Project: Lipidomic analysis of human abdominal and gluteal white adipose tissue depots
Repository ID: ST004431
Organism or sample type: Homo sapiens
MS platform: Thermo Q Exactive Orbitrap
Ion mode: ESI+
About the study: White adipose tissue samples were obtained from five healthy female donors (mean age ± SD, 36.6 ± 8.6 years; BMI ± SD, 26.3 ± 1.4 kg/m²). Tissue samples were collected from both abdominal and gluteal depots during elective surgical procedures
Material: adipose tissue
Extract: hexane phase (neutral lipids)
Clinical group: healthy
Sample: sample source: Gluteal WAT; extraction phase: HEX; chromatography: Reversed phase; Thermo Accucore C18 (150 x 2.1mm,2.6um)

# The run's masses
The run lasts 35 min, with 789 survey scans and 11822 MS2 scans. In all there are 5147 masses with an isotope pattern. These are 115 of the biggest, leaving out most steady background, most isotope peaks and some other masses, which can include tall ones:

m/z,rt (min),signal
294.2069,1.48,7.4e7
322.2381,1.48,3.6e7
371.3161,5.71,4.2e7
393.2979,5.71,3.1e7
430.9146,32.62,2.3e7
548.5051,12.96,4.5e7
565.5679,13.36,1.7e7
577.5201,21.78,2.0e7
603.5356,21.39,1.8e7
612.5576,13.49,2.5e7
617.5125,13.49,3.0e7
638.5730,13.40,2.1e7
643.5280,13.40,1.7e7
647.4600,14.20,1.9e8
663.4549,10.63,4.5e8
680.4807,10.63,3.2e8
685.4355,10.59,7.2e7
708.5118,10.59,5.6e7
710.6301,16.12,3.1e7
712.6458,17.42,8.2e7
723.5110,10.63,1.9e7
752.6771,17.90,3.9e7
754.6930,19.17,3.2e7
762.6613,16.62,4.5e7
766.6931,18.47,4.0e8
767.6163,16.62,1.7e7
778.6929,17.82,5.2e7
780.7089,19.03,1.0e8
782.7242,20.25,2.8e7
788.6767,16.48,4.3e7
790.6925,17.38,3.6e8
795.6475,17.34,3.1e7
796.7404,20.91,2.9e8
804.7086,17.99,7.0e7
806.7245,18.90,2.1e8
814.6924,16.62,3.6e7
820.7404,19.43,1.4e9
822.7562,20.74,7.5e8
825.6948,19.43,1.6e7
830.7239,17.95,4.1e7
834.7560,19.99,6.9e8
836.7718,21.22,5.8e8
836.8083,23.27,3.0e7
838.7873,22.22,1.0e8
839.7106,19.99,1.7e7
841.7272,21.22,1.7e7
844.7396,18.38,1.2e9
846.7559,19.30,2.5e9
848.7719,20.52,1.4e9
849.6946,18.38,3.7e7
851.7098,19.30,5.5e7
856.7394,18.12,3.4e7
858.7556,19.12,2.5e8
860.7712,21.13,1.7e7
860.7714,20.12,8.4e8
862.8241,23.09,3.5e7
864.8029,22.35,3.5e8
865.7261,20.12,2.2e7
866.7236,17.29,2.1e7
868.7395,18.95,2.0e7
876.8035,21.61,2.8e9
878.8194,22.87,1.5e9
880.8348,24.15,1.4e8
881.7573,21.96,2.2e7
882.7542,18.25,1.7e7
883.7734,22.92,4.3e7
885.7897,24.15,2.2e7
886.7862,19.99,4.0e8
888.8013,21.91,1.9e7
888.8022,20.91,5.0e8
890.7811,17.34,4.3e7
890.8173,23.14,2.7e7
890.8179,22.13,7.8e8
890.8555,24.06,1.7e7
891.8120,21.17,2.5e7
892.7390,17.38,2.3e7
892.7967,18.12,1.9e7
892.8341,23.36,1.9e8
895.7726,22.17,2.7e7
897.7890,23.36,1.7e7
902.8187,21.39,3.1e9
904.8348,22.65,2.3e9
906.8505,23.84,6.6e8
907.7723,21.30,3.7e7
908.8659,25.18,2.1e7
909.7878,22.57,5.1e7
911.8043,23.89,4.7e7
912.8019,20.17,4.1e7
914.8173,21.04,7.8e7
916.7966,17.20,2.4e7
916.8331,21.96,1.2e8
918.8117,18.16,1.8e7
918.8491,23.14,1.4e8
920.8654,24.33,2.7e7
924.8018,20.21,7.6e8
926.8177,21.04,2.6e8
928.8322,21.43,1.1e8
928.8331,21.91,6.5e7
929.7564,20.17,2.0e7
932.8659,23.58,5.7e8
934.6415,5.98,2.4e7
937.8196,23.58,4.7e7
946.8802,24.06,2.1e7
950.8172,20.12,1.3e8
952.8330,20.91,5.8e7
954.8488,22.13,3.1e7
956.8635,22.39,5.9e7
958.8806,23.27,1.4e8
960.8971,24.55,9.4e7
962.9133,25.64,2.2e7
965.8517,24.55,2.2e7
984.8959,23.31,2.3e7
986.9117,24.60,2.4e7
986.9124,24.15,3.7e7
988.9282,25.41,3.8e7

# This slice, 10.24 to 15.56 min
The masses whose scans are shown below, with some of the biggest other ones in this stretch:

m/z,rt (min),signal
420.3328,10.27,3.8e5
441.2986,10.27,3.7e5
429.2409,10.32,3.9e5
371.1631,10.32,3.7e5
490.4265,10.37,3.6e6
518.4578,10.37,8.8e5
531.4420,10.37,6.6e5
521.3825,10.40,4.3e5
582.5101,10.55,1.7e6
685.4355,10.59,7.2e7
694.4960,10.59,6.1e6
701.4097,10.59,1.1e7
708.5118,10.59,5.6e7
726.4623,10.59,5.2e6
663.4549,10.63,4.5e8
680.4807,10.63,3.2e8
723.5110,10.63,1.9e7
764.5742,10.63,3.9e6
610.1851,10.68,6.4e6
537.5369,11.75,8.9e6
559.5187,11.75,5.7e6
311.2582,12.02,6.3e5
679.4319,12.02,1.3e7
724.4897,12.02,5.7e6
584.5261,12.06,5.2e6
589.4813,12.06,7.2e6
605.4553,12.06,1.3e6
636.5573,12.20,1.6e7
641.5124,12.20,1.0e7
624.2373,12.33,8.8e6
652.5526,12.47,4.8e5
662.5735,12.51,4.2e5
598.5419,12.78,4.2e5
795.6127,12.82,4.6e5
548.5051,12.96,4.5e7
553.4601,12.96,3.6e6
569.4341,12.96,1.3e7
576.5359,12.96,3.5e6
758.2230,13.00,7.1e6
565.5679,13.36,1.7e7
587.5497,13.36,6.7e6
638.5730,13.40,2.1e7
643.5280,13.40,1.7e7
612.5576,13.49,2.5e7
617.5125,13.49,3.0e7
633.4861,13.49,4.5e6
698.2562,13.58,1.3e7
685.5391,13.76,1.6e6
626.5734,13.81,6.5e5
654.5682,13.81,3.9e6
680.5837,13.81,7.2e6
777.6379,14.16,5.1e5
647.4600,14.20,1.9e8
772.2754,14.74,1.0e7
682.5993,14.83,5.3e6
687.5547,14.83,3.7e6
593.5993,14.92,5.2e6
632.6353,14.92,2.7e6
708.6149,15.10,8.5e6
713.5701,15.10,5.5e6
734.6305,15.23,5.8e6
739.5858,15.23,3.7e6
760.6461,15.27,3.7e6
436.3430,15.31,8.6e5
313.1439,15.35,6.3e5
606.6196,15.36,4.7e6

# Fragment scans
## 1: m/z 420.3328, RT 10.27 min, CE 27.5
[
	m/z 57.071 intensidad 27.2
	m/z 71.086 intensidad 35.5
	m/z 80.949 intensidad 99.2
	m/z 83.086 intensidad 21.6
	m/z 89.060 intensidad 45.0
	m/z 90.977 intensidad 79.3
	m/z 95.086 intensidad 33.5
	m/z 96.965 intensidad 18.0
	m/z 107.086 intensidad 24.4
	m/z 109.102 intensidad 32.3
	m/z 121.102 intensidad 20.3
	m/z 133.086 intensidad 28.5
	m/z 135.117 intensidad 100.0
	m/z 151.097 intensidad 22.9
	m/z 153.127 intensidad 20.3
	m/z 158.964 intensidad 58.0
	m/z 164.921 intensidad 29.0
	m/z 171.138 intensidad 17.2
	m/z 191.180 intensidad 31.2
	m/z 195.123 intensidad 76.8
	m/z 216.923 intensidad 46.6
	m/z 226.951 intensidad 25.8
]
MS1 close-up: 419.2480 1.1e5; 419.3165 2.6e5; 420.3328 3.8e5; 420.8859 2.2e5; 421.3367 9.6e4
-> Tentative composition C22H46NO6+. Confidence 0.62.
Assigned peaks:
m/z 57.071 C4H9+
m/z 71.086 C5H11+
m/z 83.086 C6H11+
m/z 95.086 C7H11+
m/z 107.086 C8H11+
m/z 109.102 C8H13+
m/z 151.097 C6H15O4+
m/z 153.127 C10H17O+
m/z 171.138 C10H19O2+
m/z 191.180 C14H23+
m/z 195.123 C8H19O5+

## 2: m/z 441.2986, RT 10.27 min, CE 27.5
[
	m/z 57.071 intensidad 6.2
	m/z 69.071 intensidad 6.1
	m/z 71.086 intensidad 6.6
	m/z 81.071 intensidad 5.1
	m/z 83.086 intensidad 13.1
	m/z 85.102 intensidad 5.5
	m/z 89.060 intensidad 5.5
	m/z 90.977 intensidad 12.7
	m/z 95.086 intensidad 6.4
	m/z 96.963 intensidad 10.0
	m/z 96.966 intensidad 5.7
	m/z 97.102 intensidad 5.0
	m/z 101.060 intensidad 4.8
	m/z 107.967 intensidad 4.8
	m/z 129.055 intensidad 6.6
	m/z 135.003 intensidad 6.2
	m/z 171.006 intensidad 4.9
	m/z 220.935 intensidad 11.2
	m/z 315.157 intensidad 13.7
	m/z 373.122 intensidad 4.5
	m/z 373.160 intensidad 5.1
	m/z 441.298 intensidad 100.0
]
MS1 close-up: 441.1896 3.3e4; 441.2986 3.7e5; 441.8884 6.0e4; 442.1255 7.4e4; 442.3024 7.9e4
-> The ion is C26H42NaO4+. This ion alone may not settle the call. Confidence 0.98.
Assigned peaks:
m/z 57.071 C4H9+
m/z 69.071 C5H9+
m/z 71.086 C5H11+
m/z 81.071 C6H9+
m/z 83.086 C6H11+
m/z 85.102 C6H13+
m/z 95.086 C7H11+
m/z 97.102 C7H13+
m/z 101.060 C5H9O2+
m/z 129.055 C6H9O3+
m/z 441.298 C26H42NaO4+ precursor

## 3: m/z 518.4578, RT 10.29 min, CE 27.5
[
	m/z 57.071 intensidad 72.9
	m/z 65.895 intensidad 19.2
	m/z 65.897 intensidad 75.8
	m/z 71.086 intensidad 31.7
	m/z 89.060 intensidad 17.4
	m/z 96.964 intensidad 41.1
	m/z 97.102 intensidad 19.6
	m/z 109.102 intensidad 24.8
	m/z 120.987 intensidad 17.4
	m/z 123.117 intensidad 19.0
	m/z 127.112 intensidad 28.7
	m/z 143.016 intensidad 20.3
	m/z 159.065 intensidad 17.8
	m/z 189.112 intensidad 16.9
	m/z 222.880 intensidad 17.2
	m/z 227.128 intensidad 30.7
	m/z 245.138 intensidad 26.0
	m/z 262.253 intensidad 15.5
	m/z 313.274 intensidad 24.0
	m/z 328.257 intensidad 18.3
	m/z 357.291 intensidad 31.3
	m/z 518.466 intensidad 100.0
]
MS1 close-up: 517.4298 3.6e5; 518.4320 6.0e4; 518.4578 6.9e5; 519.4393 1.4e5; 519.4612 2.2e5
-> Fragments with one fitting formula: 127.112 C8H15O+, 109.102 C8H13+, 97.102 C7H13+, 89.060 C4H9O2+, 71.086 C5H11+. Often a marker: 89.060 (polyethylene glycol unit); isomers are possible.

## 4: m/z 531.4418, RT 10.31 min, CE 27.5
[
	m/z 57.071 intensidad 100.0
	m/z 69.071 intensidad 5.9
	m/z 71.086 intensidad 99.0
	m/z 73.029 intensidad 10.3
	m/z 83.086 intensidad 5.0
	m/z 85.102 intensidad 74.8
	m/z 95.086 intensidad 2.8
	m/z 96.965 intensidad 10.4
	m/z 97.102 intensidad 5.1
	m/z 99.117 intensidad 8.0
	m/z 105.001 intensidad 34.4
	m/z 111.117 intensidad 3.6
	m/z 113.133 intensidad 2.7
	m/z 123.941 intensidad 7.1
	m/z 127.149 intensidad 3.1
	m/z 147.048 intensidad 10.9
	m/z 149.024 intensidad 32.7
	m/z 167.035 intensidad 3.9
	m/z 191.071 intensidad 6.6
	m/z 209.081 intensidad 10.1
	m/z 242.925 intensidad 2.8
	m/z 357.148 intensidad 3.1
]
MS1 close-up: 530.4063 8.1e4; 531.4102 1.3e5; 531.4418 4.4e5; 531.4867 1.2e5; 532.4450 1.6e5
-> Tentative composition C34H59O4+. Confidence 0.81.
Assigned peaks:
m/z 57.071 C4H9+
m/z 69.071 C5H9+
m/z 71.086 C5H11+
m/z 73.029 C3H5O2+
m/z 83.086 C6H11+
m/z 85.102 C6H13+
m/z 97.102 C7H13+
m/z 99.117 C7H15+
m/z 149.024 C8H5O3+
m/z 191.071 C11H11O3+
m/z 209.081 C11H13O4+

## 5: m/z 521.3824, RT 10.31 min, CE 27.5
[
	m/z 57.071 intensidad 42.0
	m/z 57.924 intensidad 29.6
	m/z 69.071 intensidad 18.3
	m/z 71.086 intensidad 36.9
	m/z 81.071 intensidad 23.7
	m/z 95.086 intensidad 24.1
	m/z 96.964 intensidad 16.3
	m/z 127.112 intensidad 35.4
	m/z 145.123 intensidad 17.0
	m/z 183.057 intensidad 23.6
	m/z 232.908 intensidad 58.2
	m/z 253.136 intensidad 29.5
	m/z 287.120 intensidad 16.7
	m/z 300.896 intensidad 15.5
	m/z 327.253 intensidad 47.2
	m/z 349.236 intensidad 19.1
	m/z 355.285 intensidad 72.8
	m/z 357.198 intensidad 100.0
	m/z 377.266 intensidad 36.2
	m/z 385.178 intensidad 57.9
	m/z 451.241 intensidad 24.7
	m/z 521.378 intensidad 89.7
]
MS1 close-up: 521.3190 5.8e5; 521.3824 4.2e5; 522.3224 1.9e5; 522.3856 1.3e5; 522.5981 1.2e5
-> The ion is C29H54NaO6+. The spectrum may be mixed.

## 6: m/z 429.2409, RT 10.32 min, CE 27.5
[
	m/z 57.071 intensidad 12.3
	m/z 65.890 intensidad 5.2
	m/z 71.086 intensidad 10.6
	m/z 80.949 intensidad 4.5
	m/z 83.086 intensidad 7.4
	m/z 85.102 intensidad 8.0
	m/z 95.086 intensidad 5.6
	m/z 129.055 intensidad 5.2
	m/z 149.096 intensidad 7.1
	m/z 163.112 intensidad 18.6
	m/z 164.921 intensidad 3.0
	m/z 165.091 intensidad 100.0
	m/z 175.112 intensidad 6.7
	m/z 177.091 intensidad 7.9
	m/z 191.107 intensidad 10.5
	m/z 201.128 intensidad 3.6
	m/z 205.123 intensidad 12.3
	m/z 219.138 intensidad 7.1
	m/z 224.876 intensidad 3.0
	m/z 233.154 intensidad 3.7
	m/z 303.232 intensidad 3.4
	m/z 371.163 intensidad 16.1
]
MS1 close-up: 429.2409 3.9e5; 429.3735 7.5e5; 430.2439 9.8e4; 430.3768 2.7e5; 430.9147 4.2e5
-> Tentatively 9'-Carboxy-alpha-chromanol, Cc1c(C)c2c(c(C)c1O)CCC(C)(CCCC(C)CCCC(C)C(=O)O)O2 (C24H38O4, [M+K]+). This scan alone may not settle the call. Confidence 0.56. The spectrum may be mixed.
Structure candidates for C24H38O4 [M+K]+, most likely first:
9'-Carboxy-alpha-chromanol, Cc1c(C)c2c(c(C)c1O)CCC(C)(CCCC(C)CCCC(C)C(=O)O)O2, p=0.56
other, p=0.44
Assigned peaks:
m/z 57.071 C4H9+
m/z 71.086 C5H11+
m/z 83.086 C6H11+
m/z 85.102 C6H13+
m/z 95.086 C7H11+
m/z 129.055 C6H9O3+
m/z 149.096 C10H13O+
m/z 163.112 C11H15O+
m/z 165.091 C10H13O2+
m/z 175.112 C12H15O+
m/z 177.091 C11H13O2+
m/z 191.107 C12H15O2+
m/z 205.123 C13H17O2+
m/z 219.138 C14H19O2+
m/z 371.163 C20H28KO4+ (C4H10 lost)

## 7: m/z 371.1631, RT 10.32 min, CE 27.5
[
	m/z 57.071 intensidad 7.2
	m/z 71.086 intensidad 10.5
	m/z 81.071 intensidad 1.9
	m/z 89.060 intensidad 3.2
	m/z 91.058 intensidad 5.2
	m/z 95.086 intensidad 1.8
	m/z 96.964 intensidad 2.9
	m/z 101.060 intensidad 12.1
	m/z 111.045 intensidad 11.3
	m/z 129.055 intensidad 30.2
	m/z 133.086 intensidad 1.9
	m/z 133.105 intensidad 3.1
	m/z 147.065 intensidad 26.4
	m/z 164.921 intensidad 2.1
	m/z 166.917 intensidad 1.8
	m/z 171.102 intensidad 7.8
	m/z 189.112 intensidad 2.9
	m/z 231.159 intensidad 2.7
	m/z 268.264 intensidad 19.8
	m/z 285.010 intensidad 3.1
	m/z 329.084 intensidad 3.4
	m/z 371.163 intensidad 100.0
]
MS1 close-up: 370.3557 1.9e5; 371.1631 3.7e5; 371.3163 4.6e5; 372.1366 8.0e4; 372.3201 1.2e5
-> Fragments with one fitting formula: 133.086 C6H13O3+, 129.055 C6H9O3+, 111.045 C6H7O2+, 101.060 C5H9O2+, 95.086 C7H11+, 89.060 C4H9O2+, 81.071 C6H9+, 71.086 C5H11+. The spectrum may be mixed.

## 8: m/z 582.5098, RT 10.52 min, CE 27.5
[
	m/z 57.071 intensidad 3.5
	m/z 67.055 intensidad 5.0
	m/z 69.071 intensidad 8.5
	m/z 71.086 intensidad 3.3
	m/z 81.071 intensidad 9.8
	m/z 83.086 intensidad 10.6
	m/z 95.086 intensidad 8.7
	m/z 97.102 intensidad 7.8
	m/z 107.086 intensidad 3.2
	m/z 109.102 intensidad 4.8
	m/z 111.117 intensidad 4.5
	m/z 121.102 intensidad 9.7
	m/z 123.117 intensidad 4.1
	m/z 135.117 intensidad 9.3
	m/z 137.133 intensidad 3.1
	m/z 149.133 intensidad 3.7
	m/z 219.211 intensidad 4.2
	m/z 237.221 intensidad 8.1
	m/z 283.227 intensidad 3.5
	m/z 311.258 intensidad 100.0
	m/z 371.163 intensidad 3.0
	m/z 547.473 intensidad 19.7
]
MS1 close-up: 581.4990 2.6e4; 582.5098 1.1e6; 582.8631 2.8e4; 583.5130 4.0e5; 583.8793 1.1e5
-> Fragments are those of a diacylglycerol. Mass fits DG 16:1_16:1, C35H64O5, as [M+NH4]+.
Assigned peaks:
m/z 67.055 C5H7+
m/z 69.071 C5H9+
m/z 81.071 C6H9+
m/z 83.086 C6H11+
m/z 95.086 C7H11+
m/z 97.102 C7H13+
m/z 109.102 C8H13+
m/z 111.117 C8H15+
m/z 219.211 C16H27+
m/z 547.473 C35H63O4+ (H2O + NH3 lost)

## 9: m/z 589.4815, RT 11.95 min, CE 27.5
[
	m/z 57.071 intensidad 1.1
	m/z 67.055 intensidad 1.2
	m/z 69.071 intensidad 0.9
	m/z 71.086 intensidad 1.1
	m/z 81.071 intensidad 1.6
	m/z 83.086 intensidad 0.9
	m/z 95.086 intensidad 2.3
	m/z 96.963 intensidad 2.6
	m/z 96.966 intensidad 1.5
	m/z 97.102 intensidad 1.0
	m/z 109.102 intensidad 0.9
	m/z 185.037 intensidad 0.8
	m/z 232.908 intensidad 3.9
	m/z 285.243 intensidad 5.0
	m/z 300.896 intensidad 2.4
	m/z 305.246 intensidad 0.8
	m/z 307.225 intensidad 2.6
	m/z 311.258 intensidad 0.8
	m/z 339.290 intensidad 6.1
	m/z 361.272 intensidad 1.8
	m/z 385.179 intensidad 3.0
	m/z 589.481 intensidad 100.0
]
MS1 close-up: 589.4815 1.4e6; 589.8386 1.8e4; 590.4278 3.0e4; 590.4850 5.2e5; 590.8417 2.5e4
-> C35H66NaO5+; most likely C35H66O5 as [M+Na]+. No structure assigned. Confidence 0.91. Class: Glycerolipids.
Assigned peaks:
m/z 57.071 C4H9+
m/z 67.055 C5H7+
m/z 69.071 C5H9+
m/z 71.086 C5H11+
m/z 81.071 C6H9+
m/z 83.086 C6H11+
m/z 95.086 C7H11+
m/z 97.102 C7H13+
m/z 109.102 C8H13+
m/z 285.243 C17H33O3+
m/z 305.246 C18H34NaO2+
m/z 307.225 C17H32NaO3+
m/z 311.258 C17H36NaO3+
m/z 339.290 C19H40NaO3+
m/z 361.272 C21H38NaO3+
m/z 589.481 C35H66NaO5+ precursor

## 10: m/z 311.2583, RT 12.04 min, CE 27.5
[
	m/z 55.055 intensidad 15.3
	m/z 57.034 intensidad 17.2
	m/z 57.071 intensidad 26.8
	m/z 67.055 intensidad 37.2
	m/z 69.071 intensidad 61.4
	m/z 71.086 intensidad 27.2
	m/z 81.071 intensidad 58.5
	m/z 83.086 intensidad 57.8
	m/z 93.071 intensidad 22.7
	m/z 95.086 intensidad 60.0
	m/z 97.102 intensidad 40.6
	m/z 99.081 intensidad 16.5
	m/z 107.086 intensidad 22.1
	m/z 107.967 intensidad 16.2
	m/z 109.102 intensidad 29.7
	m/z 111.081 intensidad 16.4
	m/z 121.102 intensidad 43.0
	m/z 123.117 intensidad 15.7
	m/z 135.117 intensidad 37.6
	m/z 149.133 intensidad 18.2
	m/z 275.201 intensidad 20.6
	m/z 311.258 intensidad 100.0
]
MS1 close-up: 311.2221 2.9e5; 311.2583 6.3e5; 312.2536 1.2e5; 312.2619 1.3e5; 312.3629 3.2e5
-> Comes out with scan 9, which has this ion among its fragments, so it may be a piece broken off in the ion source. Without that clue: The ion is C19H35O3+. Confidence 1.00. Class: Glycerolipids.
Assigned peaks:
m/z 55.055 C4H7+
m/z 57.034 C3H5O+
m/z 57.071 C4H9+
m/z 67.055 C5H7+
m/z 69.071 C5H9+
m/z 71.086 C5H11+
m/z 81.071 C6H9+
m/z 83.086 C6H11+
m/z 93.071 C7H9+
m/z 95.086 C7H11+
m/z 97.102 C7H13+
m/z 99.081 C6H11O+
m/z 107.086 C8H11+
m/z 109.102 C8H13+
m/z 111.081 C7H11O+
m/z 311.258 C19H35O3+ precursor

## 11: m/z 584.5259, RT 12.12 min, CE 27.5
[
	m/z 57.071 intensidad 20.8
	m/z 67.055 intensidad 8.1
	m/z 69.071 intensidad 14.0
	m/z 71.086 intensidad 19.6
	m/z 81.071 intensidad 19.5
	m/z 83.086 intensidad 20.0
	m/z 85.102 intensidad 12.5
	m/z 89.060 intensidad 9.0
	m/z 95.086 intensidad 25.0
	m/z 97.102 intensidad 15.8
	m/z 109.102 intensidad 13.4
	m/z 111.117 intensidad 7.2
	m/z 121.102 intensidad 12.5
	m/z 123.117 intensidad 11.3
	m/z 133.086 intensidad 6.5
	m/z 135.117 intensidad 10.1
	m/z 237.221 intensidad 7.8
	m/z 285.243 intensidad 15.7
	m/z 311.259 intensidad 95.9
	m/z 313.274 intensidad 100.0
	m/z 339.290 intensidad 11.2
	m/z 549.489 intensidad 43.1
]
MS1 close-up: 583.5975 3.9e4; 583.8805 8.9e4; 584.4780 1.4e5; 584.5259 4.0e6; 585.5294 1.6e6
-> Appears at about the same time as scan 9, and the two masses fit one molecule, C35H66O5, as [M+Na]+ there and [M+NH4]+ here. Fragments are those of a diacylglycerol. Mass fits DG 16:0_16:1, C35H66O5, as [M+NH4]+.
Assigned peaks:
m/z 57.071 C4H9+
m/z 67.055 C5H7+
m/z 69.071 C5H9+
m/z 71.086 C5H11+
m/z 81.071 C6H9+
m/z 83.086 C6H11+
m/z 85.102 C6H13+
m/z 95.086 C7H11+
m/z 97.102 C7H13+
m/z 109.102 C8H13+
m/z 111.117 C8H15+
m/z 237.221 C16H29O+
m/z 285.243 C17H33O3+
m/z 311.259 C19H35O3+
m/z 313.274 C19H37O3+
m/z 549.489 C35H65O4+ (H2O + NH3 lost)

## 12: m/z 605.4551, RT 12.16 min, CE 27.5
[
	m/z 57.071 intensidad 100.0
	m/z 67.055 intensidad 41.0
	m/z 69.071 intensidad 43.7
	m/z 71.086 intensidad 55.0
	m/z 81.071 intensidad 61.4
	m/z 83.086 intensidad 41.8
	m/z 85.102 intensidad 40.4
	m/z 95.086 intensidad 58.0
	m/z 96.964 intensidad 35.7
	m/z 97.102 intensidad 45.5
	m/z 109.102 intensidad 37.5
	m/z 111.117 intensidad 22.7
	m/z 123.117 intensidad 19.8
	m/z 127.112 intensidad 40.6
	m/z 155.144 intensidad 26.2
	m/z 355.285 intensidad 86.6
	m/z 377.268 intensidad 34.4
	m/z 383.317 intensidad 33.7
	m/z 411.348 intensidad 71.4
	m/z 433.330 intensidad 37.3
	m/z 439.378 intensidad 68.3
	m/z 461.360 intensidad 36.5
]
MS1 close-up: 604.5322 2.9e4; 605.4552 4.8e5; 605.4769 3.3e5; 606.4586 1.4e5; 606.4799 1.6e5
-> Comes out with scan 11, and the two masses fit one molecule, C35H66O5, as [M+NH4]+ there and [M+K]+ here. That would make the ion C35H66KO5+.
Assigned peaks:
m/z 57.071 C4H9+
m/z 67.055 C5H7+
m/z 69.071 C5H9+
m/z 71.086 C5H11+
m/z 81.071 C6H9+
m/z 83.086 C6H11+
m/z 85.102 C6H13+
m/z 95.086 C7H11+
m/z 97.102 C7H13+
m/z 109.102 C8H13+
m/z 111.117 C8H15+
m/z 127.112 C8H15O+
m/z 155.144 C10H19O+
m/z 383.317 C23H43O4+
m/z 411.348 C25H47O4+ (C10H19KO lost)

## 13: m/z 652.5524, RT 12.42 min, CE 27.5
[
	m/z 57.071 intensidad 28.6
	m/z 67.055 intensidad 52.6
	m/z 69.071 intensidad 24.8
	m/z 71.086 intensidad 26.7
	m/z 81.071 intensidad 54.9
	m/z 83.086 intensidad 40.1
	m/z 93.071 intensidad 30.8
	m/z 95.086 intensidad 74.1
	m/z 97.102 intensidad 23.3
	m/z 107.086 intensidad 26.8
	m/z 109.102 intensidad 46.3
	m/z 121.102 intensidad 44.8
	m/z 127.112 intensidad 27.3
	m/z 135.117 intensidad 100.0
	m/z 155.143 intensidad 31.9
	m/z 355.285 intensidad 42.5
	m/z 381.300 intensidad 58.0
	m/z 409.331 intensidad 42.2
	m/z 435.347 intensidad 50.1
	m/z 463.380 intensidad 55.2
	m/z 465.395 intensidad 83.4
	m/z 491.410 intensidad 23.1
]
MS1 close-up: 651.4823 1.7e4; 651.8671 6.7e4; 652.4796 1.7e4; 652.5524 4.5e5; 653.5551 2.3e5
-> Lipid: TG 36:2 (C39H70O6, [M+NH4]+).
Assigned peaks:
m/z 57.071 C4H9+
m/z 67.055 C5H7+
m/z 69.071 C5H9+
m/z 71.086 C5H11+
m/z 81.071 C6H9+
m/z 83.086 C6H11+
m/z 93.071 C7H9+
m/z 95.086 C7H11+
m/z 97.102 C7H13+
m/z 107.086 C8H11+
m/z 109.102 C8H13+
m/z 127.112 C8H15O+
m/z 155.143 C10H19O+
m/z 463.380 C29H51O4+ (C10H23NO2 lost)
m/z 465.395 C29H53O4+ (C10H21NO2 lost)
m/z 491.410 C31H55O4+ (C8H19NO2 lost)

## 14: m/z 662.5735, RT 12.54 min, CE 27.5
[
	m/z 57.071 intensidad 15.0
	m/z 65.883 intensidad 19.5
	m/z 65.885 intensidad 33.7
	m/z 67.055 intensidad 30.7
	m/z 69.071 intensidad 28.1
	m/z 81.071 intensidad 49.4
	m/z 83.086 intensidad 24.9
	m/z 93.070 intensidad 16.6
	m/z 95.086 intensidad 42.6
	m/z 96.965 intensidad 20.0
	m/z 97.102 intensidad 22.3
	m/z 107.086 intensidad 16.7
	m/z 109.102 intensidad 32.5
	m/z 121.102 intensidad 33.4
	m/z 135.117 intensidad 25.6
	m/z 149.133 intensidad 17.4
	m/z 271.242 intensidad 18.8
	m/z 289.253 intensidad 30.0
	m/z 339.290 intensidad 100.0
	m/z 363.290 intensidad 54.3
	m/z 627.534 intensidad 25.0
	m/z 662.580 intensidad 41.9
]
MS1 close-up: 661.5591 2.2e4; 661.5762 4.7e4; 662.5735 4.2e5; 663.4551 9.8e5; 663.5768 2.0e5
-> The fragments point to diacylglycerol: DG 18:1_20:3, C41H72O5, [M+NH4]+.
Assigned peaks:
m/z 57.071 C4H9+
m/z 67.055 C5H7+
m/z 69.071 C5H9+
m/z 81.071 C6H9+
m/z 83.086 C6H11+
m/z 93.070 C7H9+
m/z 95.086 C7H11+
m/z 97.102 C7H13+
m/z 107.086 C8H11+
m/z 109.102 C8H13+
m/z 271.242 C20H31+
m/z 289.253 C20H33O+
m/z 339.290 C21H39O3+
m/z 363.290 C23H39O3+
m/z 662.580 C41H76NO5+ precursor

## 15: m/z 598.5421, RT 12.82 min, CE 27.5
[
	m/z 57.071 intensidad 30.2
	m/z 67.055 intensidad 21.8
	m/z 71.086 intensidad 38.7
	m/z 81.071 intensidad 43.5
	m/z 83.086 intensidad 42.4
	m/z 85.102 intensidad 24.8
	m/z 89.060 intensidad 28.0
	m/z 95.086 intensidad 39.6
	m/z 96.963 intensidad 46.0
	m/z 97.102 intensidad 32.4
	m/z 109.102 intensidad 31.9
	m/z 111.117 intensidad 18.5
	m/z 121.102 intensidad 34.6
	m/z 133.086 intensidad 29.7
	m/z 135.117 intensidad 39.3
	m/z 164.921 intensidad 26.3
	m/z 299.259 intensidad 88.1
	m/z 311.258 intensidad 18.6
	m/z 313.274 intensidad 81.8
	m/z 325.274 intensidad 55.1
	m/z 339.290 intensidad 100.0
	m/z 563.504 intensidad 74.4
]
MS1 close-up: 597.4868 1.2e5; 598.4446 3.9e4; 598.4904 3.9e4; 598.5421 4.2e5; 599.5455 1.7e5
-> DG 33:1, C36H68O5, [M+NH4]+; diacylglycerol by its class-specific fragments.
Assigned peaks:
m/z 57.071 C4H9+
m/z 67.055 C5H7+
m/z 71.086 C5H11+
m/z 81.071 C6H9+
m/z 83.086 C6H11+
m/z 85.102 C6H13+
m/z 95.086 C7H11+
m/z 97.102 C7H13+
m/z 109.102 C8H13+
m/z 111.117 C8H15+
m/z 299.259 C18H35O3+
m/z 325.274 C20H37O3+
m/z 563.504 C36H67O4+ (H2O + NH3 lost)

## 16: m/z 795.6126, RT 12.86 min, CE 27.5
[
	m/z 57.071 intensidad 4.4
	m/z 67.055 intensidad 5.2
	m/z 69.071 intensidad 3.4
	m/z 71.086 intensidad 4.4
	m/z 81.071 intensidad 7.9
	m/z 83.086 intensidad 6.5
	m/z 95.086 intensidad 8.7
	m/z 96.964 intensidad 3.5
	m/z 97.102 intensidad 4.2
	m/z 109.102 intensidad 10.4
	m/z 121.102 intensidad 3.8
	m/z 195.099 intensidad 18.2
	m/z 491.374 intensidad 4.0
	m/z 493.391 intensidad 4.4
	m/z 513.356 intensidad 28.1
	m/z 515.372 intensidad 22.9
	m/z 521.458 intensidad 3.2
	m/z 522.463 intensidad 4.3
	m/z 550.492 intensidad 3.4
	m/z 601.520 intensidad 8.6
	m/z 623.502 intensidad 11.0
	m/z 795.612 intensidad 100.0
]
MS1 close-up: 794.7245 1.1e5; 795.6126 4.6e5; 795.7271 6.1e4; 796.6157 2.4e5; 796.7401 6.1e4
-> Tentative composition C48H84NaO7+.
Assigned peaks:
m/z 57.071 C4H9+
m/z 67.055 C5H7+
m/z 69.071 C5H9+
m/z 71.086 C5H11+
m/z 81.071 C6H9+
m/z 83.086 C6H11+
m/z 95.086 C7H11+
m/z 97.102 C7H13+
m/z 109.102 C8H13+
m/z 195.099 C9H16NaO3+
m/z 493.391 C30H53O5+
m/z 513.356 C30H50NaO5+
m/z 515.372 C30H52NaO5+
m/z 623.502 C39H68NaO4+ (C9H16O3 lost)
m/z 795.612 C48H84NaO7+ precursor

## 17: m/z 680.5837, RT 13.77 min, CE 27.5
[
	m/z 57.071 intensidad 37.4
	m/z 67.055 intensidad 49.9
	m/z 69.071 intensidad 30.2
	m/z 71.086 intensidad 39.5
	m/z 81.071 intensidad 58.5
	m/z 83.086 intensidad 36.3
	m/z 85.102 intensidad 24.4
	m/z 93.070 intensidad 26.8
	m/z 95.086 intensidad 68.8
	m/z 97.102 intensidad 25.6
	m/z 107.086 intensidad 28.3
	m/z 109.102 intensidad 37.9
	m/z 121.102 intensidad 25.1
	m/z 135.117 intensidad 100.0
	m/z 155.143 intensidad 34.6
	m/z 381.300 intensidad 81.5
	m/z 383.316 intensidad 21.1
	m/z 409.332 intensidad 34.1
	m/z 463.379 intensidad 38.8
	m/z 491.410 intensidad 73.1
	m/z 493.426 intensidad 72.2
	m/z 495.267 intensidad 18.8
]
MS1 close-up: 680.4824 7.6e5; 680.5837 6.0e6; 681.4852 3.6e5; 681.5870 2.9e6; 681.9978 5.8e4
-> Level 3: TG 38:2 | C41H74O6 | [M+NH4]+.
Assigned peaks:
m/z 57.071 C4H9+
m/z 67.055 C5H7+
m/z 69.071 C5H9+
m/z 71.086 C5H11+
m/z 81.071 C6H9+
m/z 83.086 C6H11+
m/z 85.102 C6H13+
m/z 93.070 C7H9+
m/z 95.086 C7H11+
m/z 97.102 C7H13+
m/z 107.086 C8H11+
m/z 109.102 C8H13+
m/z 155.143 C10H19O+
m/z 383.316 C23H43O4+
m/z 409.332 C25H45O4+
m/z 463.379 C29H51O4+
m/z 491.410 C31H55O4+ (C10H23NO2 lost)
m/z 493.426 C31H57O4+ (C10H21NO2 lost)

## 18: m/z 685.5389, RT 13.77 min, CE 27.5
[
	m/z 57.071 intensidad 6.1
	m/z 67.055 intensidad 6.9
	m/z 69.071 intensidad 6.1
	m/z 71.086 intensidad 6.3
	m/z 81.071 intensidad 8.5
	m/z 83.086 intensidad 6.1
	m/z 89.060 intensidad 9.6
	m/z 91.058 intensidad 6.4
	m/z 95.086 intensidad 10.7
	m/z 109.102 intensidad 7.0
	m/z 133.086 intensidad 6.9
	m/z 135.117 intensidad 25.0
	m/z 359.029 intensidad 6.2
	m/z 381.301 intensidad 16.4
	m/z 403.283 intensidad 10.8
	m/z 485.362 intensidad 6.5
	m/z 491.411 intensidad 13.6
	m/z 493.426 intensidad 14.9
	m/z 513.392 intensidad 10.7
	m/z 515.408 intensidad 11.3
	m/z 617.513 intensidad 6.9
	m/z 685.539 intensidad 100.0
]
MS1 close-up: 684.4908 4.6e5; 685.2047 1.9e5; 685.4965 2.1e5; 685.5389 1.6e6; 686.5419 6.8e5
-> Elutes with scan 17, and together they fit one molecule, C41H74O6, as [M+NH4]+ there and [M+Na]+ here. The ion is then C41H74NaO6+.
Assigned peaks:
m/z 57.071 C4H9+
m/z 67.055 C5H7+
m/z 69.071 C5H9+
m/z 71.086 C5H11+
m/z 81.071 C6H9+
m/z 83.086 C6H11+
m/z 95.086 C7H11+
m/z 109.102 C8H13+
m/z 381.301 C23H41O4+
m/z 403.283 C23H40NaO4+
m/z 485.362 C29H50NaO4+
m/z 513.392 C31H54NaO4+ (C10H20O2 lost)
m/z 515.408 C31H56NaO4+ (C10H18O2 lost)
m/z 617.513 C37H70NaO5+ (C4H4O lost)
m/z 685.539 C41H74NaO6+ precursor

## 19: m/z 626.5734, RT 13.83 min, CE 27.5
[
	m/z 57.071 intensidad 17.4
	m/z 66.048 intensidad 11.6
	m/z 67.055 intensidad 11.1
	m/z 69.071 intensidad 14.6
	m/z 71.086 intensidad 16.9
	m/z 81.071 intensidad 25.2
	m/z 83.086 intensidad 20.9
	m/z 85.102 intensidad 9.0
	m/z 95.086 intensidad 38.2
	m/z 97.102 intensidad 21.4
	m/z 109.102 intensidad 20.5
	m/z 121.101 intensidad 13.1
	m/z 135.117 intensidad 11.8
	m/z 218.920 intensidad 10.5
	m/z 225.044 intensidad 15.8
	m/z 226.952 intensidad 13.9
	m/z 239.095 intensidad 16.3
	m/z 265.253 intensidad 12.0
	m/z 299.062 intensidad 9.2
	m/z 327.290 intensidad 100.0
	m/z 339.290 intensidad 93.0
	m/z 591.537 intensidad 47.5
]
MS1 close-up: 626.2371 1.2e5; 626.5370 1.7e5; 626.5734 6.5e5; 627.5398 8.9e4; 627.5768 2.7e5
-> diacylglycerol; DG 17:0_18:1; C38H72O5; [M+NH4]+.
Assigned peaks:
m/z 57.071 C4H9+
m/z 67.055 C5H7+
m/z 69.071 C5H9+
m/z 71.086 C5H11+
m/z 81.071 C6H9+
m/z 83.086 C6H11+
m/z 85.102 C6H13+
m/z 95.086 C7H11+
m/z 97.102 C7H13+
m/z 109.102 C8H13+
m/z 265.253 C18H33O+
m/z 327.290 C20H39O3+
m/z 339.290 C21H39O3+
m/z 591.537 C38H71O4+ (H2O + NH3 lost)

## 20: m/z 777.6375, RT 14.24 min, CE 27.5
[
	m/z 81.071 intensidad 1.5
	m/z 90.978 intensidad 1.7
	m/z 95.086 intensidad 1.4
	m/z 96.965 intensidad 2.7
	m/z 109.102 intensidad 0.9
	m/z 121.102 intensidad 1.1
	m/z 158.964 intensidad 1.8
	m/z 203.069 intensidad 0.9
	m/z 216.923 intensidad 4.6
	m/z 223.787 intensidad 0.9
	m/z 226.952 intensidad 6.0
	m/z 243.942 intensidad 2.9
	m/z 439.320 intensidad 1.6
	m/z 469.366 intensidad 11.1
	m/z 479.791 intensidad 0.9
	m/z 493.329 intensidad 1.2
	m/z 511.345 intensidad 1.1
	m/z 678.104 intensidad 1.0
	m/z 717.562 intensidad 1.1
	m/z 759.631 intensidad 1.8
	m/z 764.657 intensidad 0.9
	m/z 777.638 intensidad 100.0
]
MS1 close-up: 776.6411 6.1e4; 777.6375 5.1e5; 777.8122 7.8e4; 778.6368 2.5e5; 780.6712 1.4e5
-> Neutral losses: H2O to 759.631. Fragments with one fitting formula: 109.102 C8H13+, 95.086 C7H11+, 81.071 C6H9+.

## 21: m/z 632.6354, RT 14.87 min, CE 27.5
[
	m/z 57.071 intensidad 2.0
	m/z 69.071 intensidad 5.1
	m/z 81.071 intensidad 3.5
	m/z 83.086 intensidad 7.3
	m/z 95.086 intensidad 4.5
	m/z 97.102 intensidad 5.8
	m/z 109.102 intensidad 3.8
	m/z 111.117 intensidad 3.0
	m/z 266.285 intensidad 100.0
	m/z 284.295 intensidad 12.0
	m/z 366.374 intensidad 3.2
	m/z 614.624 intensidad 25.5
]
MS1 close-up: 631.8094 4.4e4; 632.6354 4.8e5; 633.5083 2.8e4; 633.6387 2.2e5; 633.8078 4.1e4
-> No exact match. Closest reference: Cer 42:1;O2 ([M+H]+ 650.6446), shifted by -18.0106 (-H2O). (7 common, 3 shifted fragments) Ion formula C42H82NO2+. The scaffold is a hypothesis.
Assigned peaks:
m/z 95.086 C7H11+
m/z 97.102 C7H13+
m/z 109.102 C8H13+
m/z 111.117 C8H15+
m/z 266.285 C18H36N+
m/z 284.295 C18H38NO+
m/z 366.374 C24H48NO+
m/z 614.624 C42H80NO+ (H2O lost)

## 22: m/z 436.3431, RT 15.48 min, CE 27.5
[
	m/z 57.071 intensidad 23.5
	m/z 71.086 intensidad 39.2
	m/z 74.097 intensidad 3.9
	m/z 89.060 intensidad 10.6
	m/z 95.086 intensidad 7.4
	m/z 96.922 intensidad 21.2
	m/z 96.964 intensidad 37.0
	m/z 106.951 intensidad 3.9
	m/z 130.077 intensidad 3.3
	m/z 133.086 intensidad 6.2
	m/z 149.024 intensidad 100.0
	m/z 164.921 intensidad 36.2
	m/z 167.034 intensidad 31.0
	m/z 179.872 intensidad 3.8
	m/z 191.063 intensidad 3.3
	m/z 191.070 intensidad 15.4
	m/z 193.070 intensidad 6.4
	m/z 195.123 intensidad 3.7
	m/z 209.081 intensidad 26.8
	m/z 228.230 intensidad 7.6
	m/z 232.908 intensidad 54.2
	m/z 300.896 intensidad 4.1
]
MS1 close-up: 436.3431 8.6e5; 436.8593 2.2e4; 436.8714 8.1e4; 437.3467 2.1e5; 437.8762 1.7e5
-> Tentatively Diisononyl phthalate, CC(C)CCCCCCOC(=O)c1ccccc1C(=O)OCCCCCCC(C)C or a related isomer (C26H42O4, [M+NH4]+). Confidence 0.67. Class: Benzene and substituted derivatives.
Structure candidates for C26H42O4 [M+NH4]+, most likely first:
Diisononyl phthalate, CC(C)CCCCCCOC(=O)c1ccccc1C(=O)OCCCCCCC(C)C, p=0.26
3-O-pentadecyl 1-O-propyl benzene-1,3-dicarboxylate, CCCCCCCCCCCCCCCOC(=O)c1cccc(C(=O)OCCC)c1, p=0.03
Dinonyl phthalate, CCCCCCCCCOC(=O)c1ccccc1C(=O)OCCCCCCCCC, p=0.03
Octyl decyl phthalate, CCCCCCCCCCOC(=O)c1ccccc1C(=O)OCCCCCCCC, p=0.03
other, p=0.65
Assigned peaks:
m/z 57.071 C4H9+
m/z 71.086 C5H11+
m/z 95.086 C7H11+
m/z 149.024 C8H5O3+
m/z 167.034 C8H7O4+
m/z 191.070 C11H11O3+
m/z 209.081 C11H13O4+

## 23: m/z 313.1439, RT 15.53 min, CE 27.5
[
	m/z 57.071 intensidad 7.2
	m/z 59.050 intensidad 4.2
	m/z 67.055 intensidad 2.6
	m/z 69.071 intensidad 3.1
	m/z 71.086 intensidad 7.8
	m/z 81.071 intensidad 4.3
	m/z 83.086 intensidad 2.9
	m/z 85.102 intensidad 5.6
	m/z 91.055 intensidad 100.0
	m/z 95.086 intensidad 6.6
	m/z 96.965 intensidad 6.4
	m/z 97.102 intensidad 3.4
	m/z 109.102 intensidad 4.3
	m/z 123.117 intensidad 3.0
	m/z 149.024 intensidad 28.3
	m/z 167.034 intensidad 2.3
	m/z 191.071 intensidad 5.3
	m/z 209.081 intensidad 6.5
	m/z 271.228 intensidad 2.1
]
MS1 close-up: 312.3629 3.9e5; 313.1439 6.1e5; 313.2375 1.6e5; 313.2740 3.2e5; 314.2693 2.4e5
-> Likely Benzyl butyl phthalate, CCCCOC(=O)c1ccccc1C(=O)OCc1ccccc1 or a close isomer (C19H20O4, [M+H]+). Confidence 0.89. Class: Benzene and substituted derivatives. The spectrum may be mixed.
Assigned peaks:
m/z 57.071 C4H9+
m/z 59.050 C3H7O+
m/z 71.086 C5H11+
m/z 81.071 C6H9+
m/z 85.102 C6H13+
m/z 91.055 C7H7+
m/z 95.086 C7H11+
m/z 109.102 C8H13+
m/z 149.024 C8H5O3+ (C11H16O lost)
m/z 191.071 C11H11O3+ (C8H10O lost)
m/z 209.081 C11H13O4+ (C8H8 lost)

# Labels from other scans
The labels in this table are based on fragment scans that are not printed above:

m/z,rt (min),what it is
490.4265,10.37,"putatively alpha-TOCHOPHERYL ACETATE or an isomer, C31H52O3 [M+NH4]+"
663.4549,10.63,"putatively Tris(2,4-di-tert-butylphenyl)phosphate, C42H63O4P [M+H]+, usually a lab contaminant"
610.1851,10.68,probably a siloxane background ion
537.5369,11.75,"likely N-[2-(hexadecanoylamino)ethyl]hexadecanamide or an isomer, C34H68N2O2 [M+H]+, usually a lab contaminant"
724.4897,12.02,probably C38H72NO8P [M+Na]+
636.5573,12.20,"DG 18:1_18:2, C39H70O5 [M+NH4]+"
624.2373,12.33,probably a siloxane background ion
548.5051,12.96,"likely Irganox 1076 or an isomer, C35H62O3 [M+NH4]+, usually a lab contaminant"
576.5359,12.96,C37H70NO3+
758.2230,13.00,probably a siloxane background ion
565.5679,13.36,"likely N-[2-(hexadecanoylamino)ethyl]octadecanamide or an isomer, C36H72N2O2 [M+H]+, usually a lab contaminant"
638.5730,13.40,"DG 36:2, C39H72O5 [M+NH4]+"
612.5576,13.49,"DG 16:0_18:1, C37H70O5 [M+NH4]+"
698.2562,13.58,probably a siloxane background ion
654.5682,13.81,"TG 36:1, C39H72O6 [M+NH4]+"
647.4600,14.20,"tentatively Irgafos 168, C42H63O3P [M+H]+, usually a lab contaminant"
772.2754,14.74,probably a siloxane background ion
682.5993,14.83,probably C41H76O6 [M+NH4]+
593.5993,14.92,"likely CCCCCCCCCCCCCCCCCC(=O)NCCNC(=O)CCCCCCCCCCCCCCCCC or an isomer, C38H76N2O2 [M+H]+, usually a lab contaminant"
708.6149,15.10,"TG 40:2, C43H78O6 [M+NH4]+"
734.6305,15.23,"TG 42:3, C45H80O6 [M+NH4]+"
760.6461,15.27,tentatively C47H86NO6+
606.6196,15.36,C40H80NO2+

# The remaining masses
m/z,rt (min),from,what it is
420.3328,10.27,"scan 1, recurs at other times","tentatively C22H46NO6+ (perhaps background, or a peak's tail)"
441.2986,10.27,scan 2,probably C26H42NaO4+
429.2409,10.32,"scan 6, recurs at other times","tentatively 9'-Carboxy-alpha-chromanol, C24H38O4 [M+K]+ (the spectrum may be mixed) (perhaps background, or a peak's tail)"
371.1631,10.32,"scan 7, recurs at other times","not assigned (perhaps background, or a peak's tail)"
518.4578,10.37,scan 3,not assigned
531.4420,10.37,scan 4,tentatively C34H59O4+
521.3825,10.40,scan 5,probably C29H54NaO6+ (the spectrum may be mixed)
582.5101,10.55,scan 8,"DG 16:1_16:1, C35H64O5 [M+NH4]+"
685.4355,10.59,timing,"probably [M+Na]+ of the molecule that gives 663.4549 (putatively Tris(2,4-di-tert-butylphenyl)phosphate), usually a lab contaminant"
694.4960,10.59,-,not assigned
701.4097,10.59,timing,"probably [M+K]+ of the molecule that gives 663.4549 (putatively Tris(2,4-di-tert-butylphenyl)phosphate), usually a lab contaminant"
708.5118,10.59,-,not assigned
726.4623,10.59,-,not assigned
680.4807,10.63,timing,"probably [M+NH4]+ of the molecule that gives 663.4549 (putatively Tris(2,4-di-tert-butylphenyl)phosphate), usually a lab contaminant"
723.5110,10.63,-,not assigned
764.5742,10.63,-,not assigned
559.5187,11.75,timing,"probably [M+Na]+ of the molecule that gives 537.5369 (likely N-[2-(hexadecanoylamino)ethyl]hexadecanamide or an isomer), usually a lab contaminant"
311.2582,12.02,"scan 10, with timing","C19H35O3+, probably an in-source fragment of the molecule that gives 584.5261 (DG 16:0_16:1)"
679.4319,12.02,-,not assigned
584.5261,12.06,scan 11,"DG 16:0_16:1, C35H66O5 [M+NH4]+"
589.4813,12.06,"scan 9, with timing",probably [M+Na]+ of the molecule that gives 584.5261 (DG 16:0_16:1)
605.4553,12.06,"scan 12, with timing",probably [M+K]+ of the molecule that gives 584.5261 (DG 16:0_16:1)
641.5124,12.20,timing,probably [M+Na]+ of the molecule that gives 636.5573 (DG 18:1_18:2)
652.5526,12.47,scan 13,"TG 36:2, C39H70O6 [M+NH4]+"
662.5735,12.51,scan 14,"DG 18:1_20:3, C41H72O5 [M+NH4]+"
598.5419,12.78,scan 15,"DG 33:1, C36H68O5 [M+NH4]+"
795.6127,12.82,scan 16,tentatively C48H84NaO7+
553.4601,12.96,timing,"probably [M+Na]+ of the molecule that gives 548.5051 (likely Irganox 1076 or an isomer), usually a lab contaminant"
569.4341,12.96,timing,"probably [M+K]+ of the molecule that gives 548.5051 (likely Irganox 1076 or an isomer), usually a lab contaminant"
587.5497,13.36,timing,"probably [M+Na]+ of the molecule that gives 565.5679 (likely N-[2-(hexadecanoylamino)ethyl]octadecanamide or an isomer), usually a lab contaminant"
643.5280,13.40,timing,probably [M+Na]+ of the molecule that gives 638.5730 (DG 36:2)
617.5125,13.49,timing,probably [M+Na]+ of the molecule that gives 612.5576 (DG 16:0_18:1)
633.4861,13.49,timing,probably [M+K]+ of the molecule that gives 612.5576 (DG 16:0_18:1)
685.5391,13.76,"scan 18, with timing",probably [M+Na]+ of the molecule that gives 680.5837 (TG 38:2)
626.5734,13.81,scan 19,"DG 17:0_18:1, C38H72O5 [M+NH4]+"
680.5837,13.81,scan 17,"TG 38:2, C41H74O6 [M+NH4]+"
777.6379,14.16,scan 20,not assigned
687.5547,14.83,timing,probably [M+Na]+ of the molecule that gives 682.5993 (C41H76O6)
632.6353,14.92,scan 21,C42H82NO2+
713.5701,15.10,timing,probably [M+Na]+ of the molecule that gives 708.6149 (TG 40:2)
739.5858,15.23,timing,probably [M+Na]+ of the molecule that gives 734.6305 (TG 42:3)
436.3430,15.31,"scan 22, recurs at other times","tentatively Diisononyl phthalate or an isomer, C26H42O4 [M+NH4]+, usually a lab contaminant (perhaps background, or a peak's tail)"
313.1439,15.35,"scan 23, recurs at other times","likely Benzyl butyl phthalate or an isomer, C19H20O4 [M+H]+ (the spectrum may be mixed), usually a lab contaminant (perhaps background, or a peak's tail)"

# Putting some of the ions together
- At 10.63 min, 4 masses probably come from one molecule, putatively Tris(2,4-di-tert-butylphenyl)phosphate (C42H63O4P), usually a lab contaminant: 663.4549 [M+H]+, 685.4355 [M+Na]+, 680.4807 [M+NH4]+ and 701.4097 [M+K]+.
- At 11.75 min, 2 masses probably come from one molecule, likely N-[2-(hexadecanoylamino)ethyl]hexadecanamide or an isomer (C34H68N2O2), usually a lab contaminant: 537.5369 [M+H]+ and 559.5187 [M+Na]+.
- At 12.06 min, 4 masses probably come from one molecule, DG 16:0_16:1 (C35H66O5): 584.5261 [M+NH4]+, 589.4813 [M+Na]+, 605.4553 [M+K]+ and 311.2582 fragment.
- At 12.20 min, 2 masses probably come from one molecule, DG 18:1_18:2 (C39H70O5): 636.5573 [M+NH4]+ and 641.5124 [M+Na]+.
- At 12.96 min, 3 masses probably come from one molecule, likely Irganox 1076 or an isomer (C35H62O3), usually a lab contaminant: 548.5051 [M+NH4]+, 553.4601 [M+Na]+ and 569.4341 [M+K]+.
- At 13.36 min, 2 masses probably come from one molecule, likely N-[2-(hexadecanoylamino)ethyl]octadecanamide or an isomer (C36H72N2O2), usually a lab contaminant: 565.5679 [M+H]+ and 587.5497 [M+Na]+.
- At 13.40 min, 2 masses probably come from one molecule, DG 36:2 (C39H72O5): 638.5730 [M+NH4]+ and 643.5280 [M+Na]+.
- At 13.49 min, 3 masses probably come from one molecule, DG 16:0_18:1 (C37H70O5): 612.5576 [M+NH4]+, 617.5125 [M+Na]+ and 633.4861 [M+K]+.
- At 13.81 min, 2 masses probably come from one molecule, TG 38:2 (C41H74O6): 680.5837 [M+NH4]+ and 685.5391 [M+Na]+.
- At 14.83 min, 2 masses probably come from one molecule, C41H76O6: 682.5993 [M+NH4]+ and 687.5547 [M+Na]+.
- At 15.10 min, 2 masses probably come from one molecule, TG 40:2 (C43H78O6): 708.6149 [M+NH4]+ and 713.5701 [M+Na]+.
- At 15.23 min, 2 masses probably come from one molecule, TG 42:3 (C45H80O6): 734.6305 [M+NH4]+ and 739.5858 [M+Na]+.